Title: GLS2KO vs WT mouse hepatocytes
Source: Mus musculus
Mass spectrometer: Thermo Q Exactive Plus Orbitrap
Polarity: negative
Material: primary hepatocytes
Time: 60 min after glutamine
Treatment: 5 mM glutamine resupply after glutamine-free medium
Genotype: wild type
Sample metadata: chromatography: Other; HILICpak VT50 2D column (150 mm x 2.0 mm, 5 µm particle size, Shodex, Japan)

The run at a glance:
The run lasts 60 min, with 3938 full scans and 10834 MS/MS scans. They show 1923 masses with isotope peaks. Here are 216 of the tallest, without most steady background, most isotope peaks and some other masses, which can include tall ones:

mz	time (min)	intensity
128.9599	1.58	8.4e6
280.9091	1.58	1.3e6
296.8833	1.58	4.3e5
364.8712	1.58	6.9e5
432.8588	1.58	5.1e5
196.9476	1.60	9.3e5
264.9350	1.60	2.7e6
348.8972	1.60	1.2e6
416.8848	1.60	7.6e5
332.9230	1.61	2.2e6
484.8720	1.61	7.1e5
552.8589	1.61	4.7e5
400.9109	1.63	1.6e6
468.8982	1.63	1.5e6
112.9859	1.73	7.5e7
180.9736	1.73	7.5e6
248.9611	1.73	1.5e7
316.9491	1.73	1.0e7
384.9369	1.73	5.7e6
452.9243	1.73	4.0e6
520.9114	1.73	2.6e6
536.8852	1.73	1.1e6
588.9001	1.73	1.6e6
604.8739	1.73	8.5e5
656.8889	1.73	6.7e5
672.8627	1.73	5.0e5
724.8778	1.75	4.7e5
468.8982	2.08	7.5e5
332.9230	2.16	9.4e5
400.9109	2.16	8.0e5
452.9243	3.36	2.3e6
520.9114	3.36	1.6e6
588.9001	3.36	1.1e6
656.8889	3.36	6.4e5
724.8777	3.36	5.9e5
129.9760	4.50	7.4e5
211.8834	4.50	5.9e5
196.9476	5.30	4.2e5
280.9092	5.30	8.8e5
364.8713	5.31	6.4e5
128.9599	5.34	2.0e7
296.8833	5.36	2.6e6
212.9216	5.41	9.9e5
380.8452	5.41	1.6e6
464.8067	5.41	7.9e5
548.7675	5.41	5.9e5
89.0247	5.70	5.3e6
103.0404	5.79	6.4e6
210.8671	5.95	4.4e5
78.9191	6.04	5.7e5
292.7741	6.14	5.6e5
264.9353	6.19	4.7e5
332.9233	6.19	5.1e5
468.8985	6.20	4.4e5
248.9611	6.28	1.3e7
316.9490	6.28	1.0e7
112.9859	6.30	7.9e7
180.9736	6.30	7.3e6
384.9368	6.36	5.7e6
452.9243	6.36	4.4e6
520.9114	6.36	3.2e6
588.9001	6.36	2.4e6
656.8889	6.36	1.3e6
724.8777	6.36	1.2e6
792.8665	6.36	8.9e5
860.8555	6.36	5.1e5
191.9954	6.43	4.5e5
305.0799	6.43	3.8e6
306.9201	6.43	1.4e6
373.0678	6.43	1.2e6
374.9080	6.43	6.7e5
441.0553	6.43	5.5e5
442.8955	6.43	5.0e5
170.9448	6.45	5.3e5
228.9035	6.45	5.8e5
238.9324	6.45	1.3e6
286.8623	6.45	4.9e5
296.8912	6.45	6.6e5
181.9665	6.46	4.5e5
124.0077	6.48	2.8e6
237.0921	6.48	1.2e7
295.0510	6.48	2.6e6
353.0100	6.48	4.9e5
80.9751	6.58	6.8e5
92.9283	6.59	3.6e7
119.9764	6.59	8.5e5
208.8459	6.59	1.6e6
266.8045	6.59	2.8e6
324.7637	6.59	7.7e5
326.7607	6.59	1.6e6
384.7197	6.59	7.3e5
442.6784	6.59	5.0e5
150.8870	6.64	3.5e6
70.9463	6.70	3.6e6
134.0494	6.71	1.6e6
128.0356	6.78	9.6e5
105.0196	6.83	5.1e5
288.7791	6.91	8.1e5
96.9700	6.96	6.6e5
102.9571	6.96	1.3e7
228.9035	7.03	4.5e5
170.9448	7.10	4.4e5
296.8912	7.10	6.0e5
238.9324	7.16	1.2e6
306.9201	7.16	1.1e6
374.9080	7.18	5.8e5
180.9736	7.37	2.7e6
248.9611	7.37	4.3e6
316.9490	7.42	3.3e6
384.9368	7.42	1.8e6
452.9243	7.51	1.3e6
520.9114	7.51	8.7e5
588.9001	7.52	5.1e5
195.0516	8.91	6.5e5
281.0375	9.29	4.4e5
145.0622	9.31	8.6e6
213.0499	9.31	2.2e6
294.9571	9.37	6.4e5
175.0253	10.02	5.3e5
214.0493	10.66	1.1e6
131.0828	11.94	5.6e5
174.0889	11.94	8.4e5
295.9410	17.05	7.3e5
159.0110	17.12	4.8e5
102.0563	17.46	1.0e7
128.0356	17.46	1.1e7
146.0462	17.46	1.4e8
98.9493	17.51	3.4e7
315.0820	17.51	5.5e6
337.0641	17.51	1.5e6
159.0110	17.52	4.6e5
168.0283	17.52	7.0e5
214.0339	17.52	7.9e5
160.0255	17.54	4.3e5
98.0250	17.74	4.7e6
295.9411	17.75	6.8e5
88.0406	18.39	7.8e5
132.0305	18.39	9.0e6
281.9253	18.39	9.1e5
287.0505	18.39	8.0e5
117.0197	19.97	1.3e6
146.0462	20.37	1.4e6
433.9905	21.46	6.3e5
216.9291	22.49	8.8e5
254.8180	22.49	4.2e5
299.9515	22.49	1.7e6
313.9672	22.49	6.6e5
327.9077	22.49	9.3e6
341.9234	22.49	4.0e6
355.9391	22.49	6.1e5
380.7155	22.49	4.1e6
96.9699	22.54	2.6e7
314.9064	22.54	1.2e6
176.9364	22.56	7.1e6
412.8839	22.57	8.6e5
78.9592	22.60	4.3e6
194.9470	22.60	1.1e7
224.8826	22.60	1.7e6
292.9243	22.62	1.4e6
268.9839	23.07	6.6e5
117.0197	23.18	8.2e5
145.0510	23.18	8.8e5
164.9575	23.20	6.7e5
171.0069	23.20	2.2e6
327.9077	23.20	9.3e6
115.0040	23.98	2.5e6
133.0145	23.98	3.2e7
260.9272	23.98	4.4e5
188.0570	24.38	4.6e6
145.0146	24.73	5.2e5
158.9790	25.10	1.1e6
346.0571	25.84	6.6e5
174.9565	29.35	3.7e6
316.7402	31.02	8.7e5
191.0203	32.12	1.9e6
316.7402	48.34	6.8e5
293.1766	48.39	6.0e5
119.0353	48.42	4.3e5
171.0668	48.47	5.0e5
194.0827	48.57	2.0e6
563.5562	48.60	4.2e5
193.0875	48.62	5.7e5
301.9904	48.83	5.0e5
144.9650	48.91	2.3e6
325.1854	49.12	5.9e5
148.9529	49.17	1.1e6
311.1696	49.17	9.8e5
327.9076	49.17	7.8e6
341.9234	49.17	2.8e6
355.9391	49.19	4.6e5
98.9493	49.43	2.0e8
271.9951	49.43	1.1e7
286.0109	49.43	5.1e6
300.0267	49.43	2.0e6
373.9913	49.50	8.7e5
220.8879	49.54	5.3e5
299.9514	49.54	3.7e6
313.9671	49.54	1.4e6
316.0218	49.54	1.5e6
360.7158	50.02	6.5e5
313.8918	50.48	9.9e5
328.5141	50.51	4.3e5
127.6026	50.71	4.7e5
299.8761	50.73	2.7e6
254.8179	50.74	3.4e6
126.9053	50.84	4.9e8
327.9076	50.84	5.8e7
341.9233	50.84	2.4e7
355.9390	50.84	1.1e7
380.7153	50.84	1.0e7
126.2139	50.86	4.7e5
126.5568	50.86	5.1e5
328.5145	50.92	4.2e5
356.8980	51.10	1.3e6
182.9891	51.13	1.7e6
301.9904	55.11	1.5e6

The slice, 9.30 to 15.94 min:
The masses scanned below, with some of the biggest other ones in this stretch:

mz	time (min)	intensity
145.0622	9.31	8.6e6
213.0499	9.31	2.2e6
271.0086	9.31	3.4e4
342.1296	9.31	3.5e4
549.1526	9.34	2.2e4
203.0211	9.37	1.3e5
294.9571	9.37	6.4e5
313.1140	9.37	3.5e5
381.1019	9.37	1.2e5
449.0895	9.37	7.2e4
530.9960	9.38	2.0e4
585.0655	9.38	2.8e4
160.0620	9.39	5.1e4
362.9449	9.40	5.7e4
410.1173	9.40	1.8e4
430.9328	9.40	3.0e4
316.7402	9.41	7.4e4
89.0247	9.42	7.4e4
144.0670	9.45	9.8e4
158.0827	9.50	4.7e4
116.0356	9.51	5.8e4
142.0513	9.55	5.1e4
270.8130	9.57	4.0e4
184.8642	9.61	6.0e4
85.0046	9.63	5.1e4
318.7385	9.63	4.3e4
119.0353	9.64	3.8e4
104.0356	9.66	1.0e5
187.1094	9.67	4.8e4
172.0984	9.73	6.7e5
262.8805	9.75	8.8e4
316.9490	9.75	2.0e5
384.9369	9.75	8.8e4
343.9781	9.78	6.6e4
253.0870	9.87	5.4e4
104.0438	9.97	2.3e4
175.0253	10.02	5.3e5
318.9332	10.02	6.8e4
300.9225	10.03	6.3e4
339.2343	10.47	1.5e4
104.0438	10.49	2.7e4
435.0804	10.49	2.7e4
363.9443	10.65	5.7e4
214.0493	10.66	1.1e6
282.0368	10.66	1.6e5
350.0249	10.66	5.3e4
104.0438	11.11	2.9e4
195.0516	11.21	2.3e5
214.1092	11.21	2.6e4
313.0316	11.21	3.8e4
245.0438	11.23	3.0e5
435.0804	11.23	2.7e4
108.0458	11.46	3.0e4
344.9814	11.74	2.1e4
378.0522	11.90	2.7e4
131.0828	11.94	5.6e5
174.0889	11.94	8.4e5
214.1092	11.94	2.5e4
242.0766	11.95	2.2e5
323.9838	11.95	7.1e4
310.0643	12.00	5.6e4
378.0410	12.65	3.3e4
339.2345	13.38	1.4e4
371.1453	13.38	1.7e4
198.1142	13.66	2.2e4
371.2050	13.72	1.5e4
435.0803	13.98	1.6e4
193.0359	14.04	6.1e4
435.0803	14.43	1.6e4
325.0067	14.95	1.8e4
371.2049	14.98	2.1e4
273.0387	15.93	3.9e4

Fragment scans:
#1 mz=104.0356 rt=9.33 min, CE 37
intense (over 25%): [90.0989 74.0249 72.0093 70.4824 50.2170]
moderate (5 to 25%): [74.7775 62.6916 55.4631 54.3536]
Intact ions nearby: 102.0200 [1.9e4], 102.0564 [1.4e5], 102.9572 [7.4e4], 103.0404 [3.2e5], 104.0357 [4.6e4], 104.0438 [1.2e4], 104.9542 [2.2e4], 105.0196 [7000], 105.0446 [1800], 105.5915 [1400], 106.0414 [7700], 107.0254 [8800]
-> Ion C3H6NO3-, likely [M-H]- of C3H7NO3; structure open. Some main peaks are unassigned, so the spectrum may be mixed.

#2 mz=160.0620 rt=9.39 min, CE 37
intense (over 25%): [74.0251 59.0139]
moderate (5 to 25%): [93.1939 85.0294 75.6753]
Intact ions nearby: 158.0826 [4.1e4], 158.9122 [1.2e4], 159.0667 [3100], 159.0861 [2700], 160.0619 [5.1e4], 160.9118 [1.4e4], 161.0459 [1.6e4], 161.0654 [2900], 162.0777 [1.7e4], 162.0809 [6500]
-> Ion formula C6H10NO4-; adduct and structure open.
Fragment ions: 85.0294: C4H5O2- (C2H5NO2 lost); 74.0251: C2H4NO2- (C4H6O2 lost); 59.0139: C2H3O2-

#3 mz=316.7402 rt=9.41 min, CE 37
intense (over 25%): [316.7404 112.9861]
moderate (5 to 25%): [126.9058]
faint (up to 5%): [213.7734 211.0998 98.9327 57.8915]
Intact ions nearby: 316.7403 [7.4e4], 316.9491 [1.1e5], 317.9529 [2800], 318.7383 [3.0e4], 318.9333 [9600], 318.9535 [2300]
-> Likely inorganic or metal-containing ion. The spectrum may be mixed.

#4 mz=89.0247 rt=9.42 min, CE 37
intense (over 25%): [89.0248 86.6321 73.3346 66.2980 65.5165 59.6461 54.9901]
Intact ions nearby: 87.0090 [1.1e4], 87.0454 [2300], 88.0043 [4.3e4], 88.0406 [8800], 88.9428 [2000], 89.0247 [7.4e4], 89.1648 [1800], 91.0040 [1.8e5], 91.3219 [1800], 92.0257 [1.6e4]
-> Tentative composition C3H5O3-. This scan alone may not settle the call. Some main peaks are unassigned, so the spectrum may be mixed.

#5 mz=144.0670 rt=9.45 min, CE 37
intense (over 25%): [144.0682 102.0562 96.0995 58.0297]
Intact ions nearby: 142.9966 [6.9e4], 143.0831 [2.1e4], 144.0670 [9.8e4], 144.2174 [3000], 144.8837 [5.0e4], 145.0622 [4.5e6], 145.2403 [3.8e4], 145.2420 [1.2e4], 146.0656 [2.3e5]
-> Ion C6H10NO3-, likely [M-H]- of C6H11NO3; structure open. Likely class: Carboxylic acids and derivatives.
Candidates for C6H11NO3 [M-H]-, with the chance of each: 4-acetamidobutanoate, CC(=O)NCCCC(=O)O (0.43); 2-acetamidobutanoic acid, CCC(NC(C)=O)C(=O)O (0.16); CC(=O)NC(C)C(O)C=O (in silico) (0.03); not listed (0.38)
Fragment ions: 144.0682: C6H10NO3- precursor; 102.0562: C4H8NO2- (C2H2O lost); 58.0297: C2H4NO- (C4H6O2 lost)

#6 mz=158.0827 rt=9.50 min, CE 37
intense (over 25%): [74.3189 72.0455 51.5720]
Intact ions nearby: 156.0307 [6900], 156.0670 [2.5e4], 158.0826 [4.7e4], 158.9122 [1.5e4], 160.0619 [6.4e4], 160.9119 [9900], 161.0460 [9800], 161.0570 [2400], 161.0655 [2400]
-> Tentative composition C7H12NO3-. This scan alone may not settle the call. Some main peaks are unassigned, so the spectrum may be mixed.

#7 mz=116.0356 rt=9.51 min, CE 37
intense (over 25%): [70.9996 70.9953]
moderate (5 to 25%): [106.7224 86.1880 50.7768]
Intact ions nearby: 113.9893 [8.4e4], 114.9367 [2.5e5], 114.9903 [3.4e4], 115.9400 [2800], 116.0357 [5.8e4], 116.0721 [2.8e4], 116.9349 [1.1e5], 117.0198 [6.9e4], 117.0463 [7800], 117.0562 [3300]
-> Tentative composition C4H6NO3-. This scan alone may not settle the call. Some main peaks are unassigned, so the spectrum may be mixed.

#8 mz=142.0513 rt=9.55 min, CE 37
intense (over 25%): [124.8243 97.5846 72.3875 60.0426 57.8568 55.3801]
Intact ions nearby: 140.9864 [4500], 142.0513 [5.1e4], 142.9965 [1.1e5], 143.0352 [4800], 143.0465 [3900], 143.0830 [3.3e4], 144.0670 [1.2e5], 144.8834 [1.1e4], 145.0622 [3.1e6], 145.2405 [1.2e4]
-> Tentative composition C6H8NO3-. Another ion of the same compound would help confirm this. Some main peaks are unassigned, so the spectrum may be mixed.

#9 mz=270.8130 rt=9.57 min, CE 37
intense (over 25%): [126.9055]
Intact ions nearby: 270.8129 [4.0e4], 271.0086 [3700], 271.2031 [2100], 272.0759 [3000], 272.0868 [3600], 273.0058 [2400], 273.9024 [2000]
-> Likely inorganic or metal-containing ion.

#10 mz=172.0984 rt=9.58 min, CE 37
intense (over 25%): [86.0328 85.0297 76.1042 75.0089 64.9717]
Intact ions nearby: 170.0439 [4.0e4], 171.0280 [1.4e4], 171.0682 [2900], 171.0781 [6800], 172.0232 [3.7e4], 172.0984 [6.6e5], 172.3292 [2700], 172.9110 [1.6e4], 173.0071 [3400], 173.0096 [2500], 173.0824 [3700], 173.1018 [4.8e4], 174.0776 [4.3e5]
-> Ion C8H14NO3-, likely [M-H]- of C8H15NO3; structure open.
Fragment ions: 85.0297: C4H5O2- (C4H9NO lost); 75.0089: C2H3O3- (C6H11N lost)

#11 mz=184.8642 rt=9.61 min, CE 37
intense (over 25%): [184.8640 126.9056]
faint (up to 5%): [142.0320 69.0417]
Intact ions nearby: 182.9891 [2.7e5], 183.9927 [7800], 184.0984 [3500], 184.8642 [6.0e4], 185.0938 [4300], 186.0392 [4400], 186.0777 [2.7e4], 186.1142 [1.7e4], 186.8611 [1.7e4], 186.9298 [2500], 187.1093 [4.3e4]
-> Likely inorganic or metal-containing ion.

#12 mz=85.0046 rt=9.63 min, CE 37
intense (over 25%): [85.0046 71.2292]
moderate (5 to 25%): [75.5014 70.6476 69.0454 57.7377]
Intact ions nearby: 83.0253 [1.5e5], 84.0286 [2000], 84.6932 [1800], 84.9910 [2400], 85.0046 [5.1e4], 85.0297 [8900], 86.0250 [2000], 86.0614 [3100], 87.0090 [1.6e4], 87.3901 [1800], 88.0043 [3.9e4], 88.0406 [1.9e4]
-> Ion formula C2HN2O2-; adduct and structure open. This scan alone may not settle the call. Some main peaks are unassigned, so the spectrum may be mixed.

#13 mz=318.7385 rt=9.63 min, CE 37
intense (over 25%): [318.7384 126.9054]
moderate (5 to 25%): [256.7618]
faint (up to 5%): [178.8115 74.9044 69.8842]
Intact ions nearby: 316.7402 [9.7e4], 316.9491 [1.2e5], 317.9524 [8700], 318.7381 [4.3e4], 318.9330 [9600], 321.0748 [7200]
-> Likely inorganic or metal-containing ion.

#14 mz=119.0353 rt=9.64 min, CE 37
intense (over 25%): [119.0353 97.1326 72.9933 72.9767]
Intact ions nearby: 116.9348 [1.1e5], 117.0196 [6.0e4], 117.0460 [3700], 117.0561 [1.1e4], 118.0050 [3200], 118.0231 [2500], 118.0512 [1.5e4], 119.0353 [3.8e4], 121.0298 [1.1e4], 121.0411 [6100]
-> Ion formula C4H7O4-; adduct and structure open.

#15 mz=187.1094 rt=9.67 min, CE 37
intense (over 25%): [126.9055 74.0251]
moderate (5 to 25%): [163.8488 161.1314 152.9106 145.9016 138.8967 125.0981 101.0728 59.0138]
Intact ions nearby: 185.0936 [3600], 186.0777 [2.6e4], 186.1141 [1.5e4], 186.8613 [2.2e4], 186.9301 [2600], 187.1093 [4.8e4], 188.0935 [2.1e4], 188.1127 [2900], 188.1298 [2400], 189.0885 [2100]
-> Ion C8H15N2O3-, likely [M-H]- of C8H16N2O3; structure open.

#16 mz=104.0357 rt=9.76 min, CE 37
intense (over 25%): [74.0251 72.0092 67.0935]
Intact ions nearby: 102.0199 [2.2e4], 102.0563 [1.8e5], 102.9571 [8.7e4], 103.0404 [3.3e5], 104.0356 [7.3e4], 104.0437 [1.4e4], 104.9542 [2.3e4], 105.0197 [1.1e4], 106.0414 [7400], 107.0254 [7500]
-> Ion C3H6NO3-, likely [M-H]- of C3H7NO3; structure open.
Candidates for C3H7NO3 [M-H]-, with the chance of each: SERINE, NC(CO)C(=O)O (0.49); 2,3-dihydroxypropanamide, NC(=O)C(O)CO (0.14); N,2-dihydroxy-N-methylacetamide, CN(O)C(=O)CO (in silico) (0.03); not listed (0.34)
Fragment ions: 74.0251: C2H4NO2- (CH2O lost); 72.0092: C2H2NO2- (CH4O lost)

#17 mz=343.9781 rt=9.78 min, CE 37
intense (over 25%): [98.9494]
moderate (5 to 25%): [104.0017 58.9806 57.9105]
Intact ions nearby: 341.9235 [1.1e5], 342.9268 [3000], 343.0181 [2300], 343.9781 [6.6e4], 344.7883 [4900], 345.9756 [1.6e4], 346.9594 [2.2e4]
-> Likely inorganic or metal-containing ion.

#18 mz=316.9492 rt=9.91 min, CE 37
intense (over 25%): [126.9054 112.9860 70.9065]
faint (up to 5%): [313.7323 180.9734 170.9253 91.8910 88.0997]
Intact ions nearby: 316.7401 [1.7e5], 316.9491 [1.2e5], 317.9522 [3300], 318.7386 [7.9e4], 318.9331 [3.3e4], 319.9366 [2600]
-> Probably not a sample metabolite as such: salt cluster ion, C5H5O10Na4-. The spectrum may be mixed.

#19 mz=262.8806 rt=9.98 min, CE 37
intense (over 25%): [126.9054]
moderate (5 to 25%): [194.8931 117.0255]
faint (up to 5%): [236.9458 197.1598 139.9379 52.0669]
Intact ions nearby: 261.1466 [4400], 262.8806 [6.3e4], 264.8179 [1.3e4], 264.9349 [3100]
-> Likely inorganic or metal-containing ion.

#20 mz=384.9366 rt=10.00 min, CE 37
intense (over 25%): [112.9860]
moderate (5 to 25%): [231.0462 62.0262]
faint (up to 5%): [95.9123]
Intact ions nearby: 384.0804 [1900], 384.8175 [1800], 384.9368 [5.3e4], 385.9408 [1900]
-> Likely inorganic or metal-containing ion.

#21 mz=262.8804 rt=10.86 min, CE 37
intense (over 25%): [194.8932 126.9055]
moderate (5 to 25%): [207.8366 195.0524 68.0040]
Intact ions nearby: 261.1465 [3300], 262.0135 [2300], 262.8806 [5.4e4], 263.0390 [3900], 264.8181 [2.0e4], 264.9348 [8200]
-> Likely inorganic or metal-containing ion.

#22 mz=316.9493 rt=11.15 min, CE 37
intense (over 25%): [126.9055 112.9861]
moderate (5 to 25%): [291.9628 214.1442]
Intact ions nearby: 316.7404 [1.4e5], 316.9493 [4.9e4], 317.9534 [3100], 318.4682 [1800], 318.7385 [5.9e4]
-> Likely inorganic or metal-containing ion. The spectrum may be mixed.

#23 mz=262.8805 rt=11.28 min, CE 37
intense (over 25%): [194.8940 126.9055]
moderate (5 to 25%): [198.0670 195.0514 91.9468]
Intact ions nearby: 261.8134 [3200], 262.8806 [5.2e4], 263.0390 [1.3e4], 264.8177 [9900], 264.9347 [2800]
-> Likely inorganic or metal-containing ion.

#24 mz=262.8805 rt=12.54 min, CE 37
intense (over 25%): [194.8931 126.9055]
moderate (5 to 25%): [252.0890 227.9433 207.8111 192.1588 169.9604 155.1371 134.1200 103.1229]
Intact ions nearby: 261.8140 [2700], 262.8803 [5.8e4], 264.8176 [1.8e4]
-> Likely inorganic or metal-containing ion.

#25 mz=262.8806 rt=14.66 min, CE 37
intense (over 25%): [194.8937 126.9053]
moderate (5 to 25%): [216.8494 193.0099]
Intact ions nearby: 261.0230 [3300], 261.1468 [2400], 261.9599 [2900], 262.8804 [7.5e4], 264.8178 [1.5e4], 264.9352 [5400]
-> Likely inorganic or metal-containing ion.

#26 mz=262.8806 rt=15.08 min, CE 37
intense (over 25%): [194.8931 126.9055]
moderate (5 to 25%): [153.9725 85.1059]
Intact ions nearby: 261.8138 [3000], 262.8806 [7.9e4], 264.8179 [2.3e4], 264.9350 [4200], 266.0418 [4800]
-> Likely inorganic or metal-containing ion.

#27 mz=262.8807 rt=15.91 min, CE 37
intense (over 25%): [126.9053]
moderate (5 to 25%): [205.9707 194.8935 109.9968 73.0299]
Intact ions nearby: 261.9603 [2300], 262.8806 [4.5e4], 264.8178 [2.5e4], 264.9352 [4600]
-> Likely inorganic or metal-containing ion.

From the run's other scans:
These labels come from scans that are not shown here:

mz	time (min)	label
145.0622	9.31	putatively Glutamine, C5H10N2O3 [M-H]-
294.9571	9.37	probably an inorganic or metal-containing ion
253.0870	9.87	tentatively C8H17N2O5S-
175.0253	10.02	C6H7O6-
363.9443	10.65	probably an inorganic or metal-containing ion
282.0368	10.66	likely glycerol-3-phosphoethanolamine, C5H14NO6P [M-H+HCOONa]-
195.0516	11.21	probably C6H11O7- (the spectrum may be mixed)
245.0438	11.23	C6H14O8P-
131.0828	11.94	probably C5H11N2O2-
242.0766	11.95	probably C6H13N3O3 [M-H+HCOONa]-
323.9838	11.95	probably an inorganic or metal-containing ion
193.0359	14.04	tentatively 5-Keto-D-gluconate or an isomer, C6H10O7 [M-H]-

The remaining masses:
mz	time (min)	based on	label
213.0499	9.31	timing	probably [M-H+HCOONa]- of the molecule that gives 145.0622 (putatively Glutamine)
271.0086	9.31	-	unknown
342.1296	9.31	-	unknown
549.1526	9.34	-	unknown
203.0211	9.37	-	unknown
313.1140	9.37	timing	probably [2M+Na-2H]- of the molecule that gives 145.0622 (putatively Glutamine)
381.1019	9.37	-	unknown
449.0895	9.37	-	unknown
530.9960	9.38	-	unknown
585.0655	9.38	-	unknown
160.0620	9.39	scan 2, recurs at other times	C6H10NO4- (perhaps background, or a peak's tail)
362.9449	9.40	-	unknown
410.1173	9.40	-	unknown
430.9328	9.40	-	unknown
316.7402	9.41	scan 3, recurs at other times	probably an inorganic or metal-containing ion (perhaps background, or a peak's tail)
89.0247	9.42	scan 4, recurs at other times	tentatively C3H5O3- (the spectrum may be mixed) (perhaps background, or a peak's tail)
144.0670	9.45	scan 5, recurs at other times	probably C6H11NO3 [M-H]- (perhaps background, or a peak's tail)
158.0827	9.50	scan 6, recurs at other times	tentatively C7H12NO3- (the spectrum may be mixed) (perhaps background, or a peak's tail)
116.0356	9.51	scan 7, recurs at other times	tentatively C4H6NO3- (the spectrum may be mixed) (perhaps background, or a peak's tail)
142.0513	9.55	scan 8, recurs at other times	tentatively C6H8NO3- (the spectrum may be mixed) (perhaps background, or a peak's tail)
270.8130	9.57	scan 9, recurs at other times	probably an inorganic or metal-containing ion (perhaps background, or a peak's tail)
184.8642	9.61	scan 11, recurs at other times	probably an inorganic or metal-containing ion (perhaps background, or a peak's tail)
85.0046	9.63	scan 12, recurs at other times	probably C2HN2O2- (the spectrum may be mixed) (perhaps background, or a peak's tail)
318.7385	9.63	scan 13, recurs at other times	probably an inorganic or metal-containing ion (perhaps background, or a peak's tail)
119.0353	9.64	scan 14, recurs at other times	probably C4H7O4- (perhaps background, or a peak's tail)
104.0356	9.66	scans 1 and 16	probably C3H7NO3 [M-H]- (the spectrum may be mixed)
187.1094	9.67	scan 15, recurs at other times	probably C8H16N2O3 [M-H]- (perhaps background, or a peak's tail)
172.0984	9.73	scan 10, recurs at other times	probably C8H15NO3 [M-H]- (perhaps background, or a peak's tail)
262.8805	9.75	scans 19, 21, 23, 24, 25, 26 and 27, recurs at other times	probably an inorganic or metal-containing ion (perhaps background, or a peak's tail)
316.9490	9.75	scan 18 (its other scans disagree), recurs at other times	probably a salt cluster ion (perhaps background, or a peak's tail)
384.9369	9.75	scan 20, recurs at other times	probably an inorganic or metal-containing ion (perhaps background, or a peak's tail)
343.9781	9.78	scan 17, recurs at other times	probably an inorganic or metal-containing ion (perhaps background, or a peak's tail)
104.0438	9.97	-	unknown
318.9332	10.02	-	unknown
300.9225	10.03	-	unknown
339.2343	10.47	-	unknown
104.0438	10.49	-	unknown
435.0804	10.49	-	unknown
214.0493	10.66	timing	probably [M-H]- of the molecule that gives 282.0368 (likely glycerol-3-phosphoethanolamine)
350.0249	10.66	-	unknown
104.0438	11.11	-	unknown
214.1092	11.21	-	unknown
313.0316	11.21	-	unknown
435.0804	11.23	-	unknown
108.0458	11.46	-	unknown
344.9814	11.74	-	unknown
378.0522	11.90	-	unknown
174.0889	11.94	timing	probably [M-H]- of the molecule that gives 242.0766 (C6H13N3O3)
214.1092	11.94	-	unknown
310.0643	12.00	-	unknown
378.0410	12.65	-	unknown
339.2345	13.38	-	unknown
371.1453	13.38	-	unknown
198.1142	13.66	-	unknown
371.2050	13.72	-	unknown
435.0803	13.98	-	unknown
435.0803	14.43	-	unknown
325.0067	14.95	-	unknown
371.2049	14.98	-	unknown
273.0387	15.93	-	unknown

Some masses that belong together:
- At 9.31 min, 3 masses probably come from one molecule, putatively Glutamine (C5H10N2O3): 145.0622 [M-H]-, 213.0499 [M-H+HCOONa]- and 313.1140 [2M+Na-2H]-.
- At 10.66 min, 2 masses probably come from one molecule, likely glycerol-3-phosphoethanolamine (C5H14NO6P): 282.0368 [M-H+HCOONa]- and 214.0493 [M-H]-.
- At 11.95 min, 2 masses probably come from one molecule, C6H13N3O3: 242.0766 [M-H+HCOONa]- and 174.0889 [M-H]-.